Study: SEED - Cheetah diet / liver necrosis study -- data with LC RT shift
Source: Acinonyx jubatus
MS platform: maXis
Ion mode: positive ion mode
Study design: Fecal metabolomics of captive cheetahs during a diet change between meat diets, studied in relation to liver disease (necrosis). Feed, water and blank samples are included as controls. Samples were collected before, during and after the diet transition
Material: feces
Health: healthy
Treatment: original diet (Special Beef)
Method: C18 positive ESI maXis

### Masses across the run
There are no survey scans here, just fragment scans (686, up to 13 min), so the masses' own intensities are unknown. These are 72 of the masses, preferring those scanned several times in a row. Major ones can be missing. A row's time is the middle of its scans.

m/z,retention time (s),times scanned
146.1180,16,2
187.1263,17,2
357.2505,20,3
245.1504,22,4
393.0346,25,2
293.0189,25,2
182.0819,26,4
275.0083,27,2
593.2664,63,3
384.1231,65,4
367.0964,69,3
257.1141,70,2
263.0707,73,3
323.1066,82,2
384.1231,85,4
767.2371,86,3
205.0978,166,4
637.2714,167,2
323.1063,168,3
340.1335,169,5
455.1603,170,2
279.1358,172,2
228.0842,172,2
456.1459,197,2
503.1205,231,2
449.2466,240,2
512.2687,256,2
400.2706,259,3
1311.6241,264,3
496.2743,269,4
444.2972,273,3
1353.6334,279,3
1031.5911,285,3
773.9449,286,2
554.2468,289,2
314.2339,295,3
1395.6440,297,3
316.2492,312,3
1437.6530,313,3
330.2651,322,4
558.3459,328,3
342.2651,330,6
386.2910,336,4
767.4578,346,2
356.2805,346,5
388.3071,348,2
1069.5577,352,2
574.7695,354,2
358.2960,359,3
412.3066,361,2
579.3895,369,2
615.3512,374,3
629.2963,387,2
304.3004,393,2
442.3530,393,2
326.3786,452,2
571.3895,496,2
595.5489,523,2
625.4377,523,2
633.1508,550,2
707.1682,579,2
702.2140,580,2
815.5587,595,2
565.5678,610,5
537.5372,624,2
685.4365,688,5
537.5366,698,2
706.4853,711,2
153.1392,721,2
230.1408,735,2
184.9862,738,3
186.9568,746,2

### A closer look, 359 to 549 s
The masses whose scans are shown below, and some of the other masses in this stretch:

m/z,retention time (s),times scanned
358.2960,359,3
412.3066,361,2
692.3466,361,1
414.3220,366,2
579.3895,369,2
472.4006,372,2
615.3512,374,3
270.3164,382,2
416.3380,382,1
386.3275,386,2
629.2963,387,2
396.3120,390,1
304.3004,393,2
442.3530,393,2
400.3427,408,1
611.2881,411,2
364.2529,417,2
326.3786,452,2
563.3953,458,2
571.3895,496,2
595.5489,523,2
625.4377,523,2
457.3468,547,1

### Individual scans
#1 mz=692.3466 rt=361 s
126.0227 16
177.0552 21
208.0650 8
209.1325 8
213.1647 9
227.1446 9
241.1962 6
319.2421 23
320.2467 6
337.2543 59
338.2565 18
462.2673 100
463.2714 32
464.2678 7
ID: C36H54NO10S+; most likely C36H53NO10S as [M+H]+. No structure assigned. Confidence 0.91. Class: Steroids and steroid derivatives.
Structure candidates for C36H53NO10S [M+H]+, most likely first:
  COc1cc(C=CC(=O)OC2CCC3(C)C(C2)CC(O)C2C3CC(O)C3(C)C(C(C)CCC(=O)NCCS(=O)(=O)O)CCC23)ccc1O (in silico) 17%
  not listed 83%
Peak assignments:
  126.0227: C2H8NO3S+
  177.0552: C10H9O3+
  208.0650: C7H14NO4S+
  209.1325: C16H17+
  213.1647: C16H21+
  227.1446: C16H19O+
  241.1962: C18H25+
  319.2421: C24H31+
  337.2543: C24H33O+

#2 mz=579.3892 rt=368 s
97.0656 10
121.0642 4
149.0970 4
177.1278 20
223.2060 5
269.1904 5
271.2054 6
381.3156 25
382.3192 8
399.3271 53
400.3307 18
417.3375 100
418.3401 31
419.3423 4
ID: C33H55O8+; most likely C33H54O8 as [M+H]+. No structure assigned. Confidence 0.97. Class: Steroids and steroid derivatives.
Peak assignments:
  97.0656: C6H9O+
  149.0970: C10H13O+
  177.1278: C12H17O+
  223.2060: C15H27O+
  269.1904: C19H25O+
  271.2054: C19H27O+
  381.3156: C27H41O+
  399.3271: C27H43O2+
  417.3375: C27H45O3+

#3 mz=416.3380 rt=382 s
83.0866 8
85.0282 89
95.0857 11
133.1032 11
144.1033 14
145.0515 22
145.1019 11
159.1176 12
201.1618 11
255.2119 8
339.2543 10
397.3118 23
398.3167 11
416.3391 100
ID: Level 3: CAR 16:0;O | C23H45NO5 | [M+H]+. The places of the oxygens and of any double bond are not determined.
Peak assignments:
  83.0866: C6H11+
  85.0282: C4H5O2+
  95.0857: C7H11+
  144.1033: C7H14NO2+
  145.1019: C11H13+
  159.1176: C12H15+
  339.2543: C20H35O4+

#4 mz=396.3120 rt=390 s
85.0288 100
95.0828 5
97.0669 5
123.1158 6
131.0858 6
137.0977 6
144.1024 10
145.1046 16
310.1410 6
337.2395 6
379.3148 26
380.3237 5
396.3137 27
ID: Lipid: CAR 16:2 (C23H41NO4, [M+H]+). Double-bond position and branching are not determined.
Peak assignments:
  85.0288: C4H5O2+
  131.0858: C10H11+
  137.0977: C9H13O+
  144.1024: C7H14NO2+
  337.2395: C20H33O4+
  396.3137: precursor

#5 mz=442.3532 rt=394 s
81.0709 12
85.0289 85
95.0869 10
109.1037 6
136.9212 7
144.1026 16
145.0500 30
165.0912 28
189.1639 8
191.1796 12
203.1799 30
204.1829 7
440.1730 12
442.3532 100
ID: [M+H]+ of CAR 18:1;O, C25H47NO5 (rule-based lipid annotation).
Peak assignments:
  81.0709: C6H9+
  85.0289: C4H5O2+
  95.0869: C7H11+
  144.1026: C7H14NO2+
  145.0500: C6H9O4+
  165.0912: C10H13O2+
  189.1639: C14H21+
  191.1796: C14H23+
  203.1799: C15H23+
  442.3532: precursor

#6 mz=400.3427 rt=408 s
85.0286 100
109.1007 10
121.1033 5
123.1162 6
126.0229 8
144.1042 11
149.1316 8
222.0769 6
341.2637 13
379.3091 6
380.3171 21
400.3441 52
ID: Ion formula C23H46NO4+; adduct and structure open. Confidence 1.00. Class: Fatty Acyls.
Peak assignments:
  85.0286: C4H5O2+
  109.1007: C8H13+
  123.1162: C9H15+
  400.3441: precursor

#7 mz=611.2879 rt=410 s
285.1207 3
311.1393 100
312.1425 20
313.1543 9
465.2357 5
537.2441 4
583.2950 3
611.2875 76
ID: C35H39N4O6+; most likely C35H38N4O6 as [M+H]+. No structure assigned. Confidence 0.97. Class: Tetrapyrroles and derivatives.
Peak assignments:
  311.1393: C18H19N2O3+
  465.2357: C34H29N2+
  611.2875: precursor

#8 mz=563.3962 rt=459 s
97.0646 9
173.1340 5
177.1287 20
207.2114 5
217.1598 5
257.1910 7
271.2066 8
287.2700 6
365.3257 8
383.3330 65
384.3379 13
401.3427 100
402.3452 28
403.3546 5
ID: C33H55O7+; most likely C33H54O7 as [M+H]+. No structure assigned. Confidence 0.97. Class: Steroids and steroid derivatives.
Peak assignments:
  97.0646: C6H9O+
  173.1340: C13H17+
  177.1287: C12H17O+
  207.2114: C15H27+
  217.1598: C15H21O+
  257.1910: C18H25O+
  271.2066: C19H27O+
  383.3330: C27H43O+
  401.3427: C27H45O2+

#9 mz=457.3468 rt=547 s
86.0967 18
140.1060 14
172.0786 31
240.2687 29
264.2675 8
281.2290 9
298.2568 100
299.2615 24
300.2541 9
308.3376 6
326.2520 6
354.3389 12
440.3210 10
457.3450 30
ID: C25H49N2O3S+; most likely C25H48N2O3S as [M+H]+. No structure assigned. Confidence 0.95. Class: Carboxylic acids and derivatives.
Peak assignments:
  86.0967: C5H12N+
  172.0786: C8H14NOS+
  240.2687: C16H34N+
  281.2290: C18H33S+
  298.2568: C18H36NS+
  300.2541: C17H34NO3+
  326.2520: C19H36NOS+
  354.3389: C22H44NO2+
  440.3210: C25H46NO3S+
  457.3450: precursor

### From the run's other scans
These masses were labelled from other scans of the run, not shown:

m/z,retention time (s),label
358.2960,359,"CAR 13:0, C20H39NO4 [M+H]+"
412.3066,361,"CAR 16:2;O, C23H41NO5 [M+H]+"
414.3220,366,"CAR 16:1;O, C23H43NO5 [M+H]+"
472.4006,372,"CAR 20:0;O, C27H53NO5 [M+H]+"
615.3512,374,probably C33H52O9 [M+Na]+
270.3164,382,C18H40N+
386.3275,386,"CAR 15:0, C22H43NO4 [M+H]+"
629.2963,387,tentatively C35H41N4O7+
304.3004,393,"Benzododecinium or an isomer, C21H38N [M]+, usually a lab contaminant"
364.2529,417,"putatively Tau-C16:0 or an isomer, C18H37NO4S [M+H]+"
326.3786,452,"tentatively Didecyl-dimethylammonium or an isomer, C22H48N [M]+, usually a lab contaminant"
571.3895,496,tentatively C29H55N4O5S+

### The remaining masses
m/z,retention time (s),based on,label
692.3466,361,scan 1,probably C36H53NO10S [M+H]+
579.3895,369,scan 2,probably C33H54O8 [M+H]+
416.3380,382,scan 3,"CAR 16:0;O, C23H45NO5 [M+H]+"
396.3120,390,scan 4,"CAR 16:2, C23H41NO4 [M+H]+"
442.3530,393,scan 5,"CAR 18:1;O, C25H47NO5 [M+H]+"
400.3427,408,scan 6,C23H46NO4+
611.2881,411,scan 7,probably C35H38N4O6 [M+H]+
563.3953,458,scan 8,probably C33H54O7 [M+H]+
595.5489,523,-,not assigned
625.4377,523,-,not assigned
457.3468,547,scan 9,probably C25H48N2O3S [M+H]+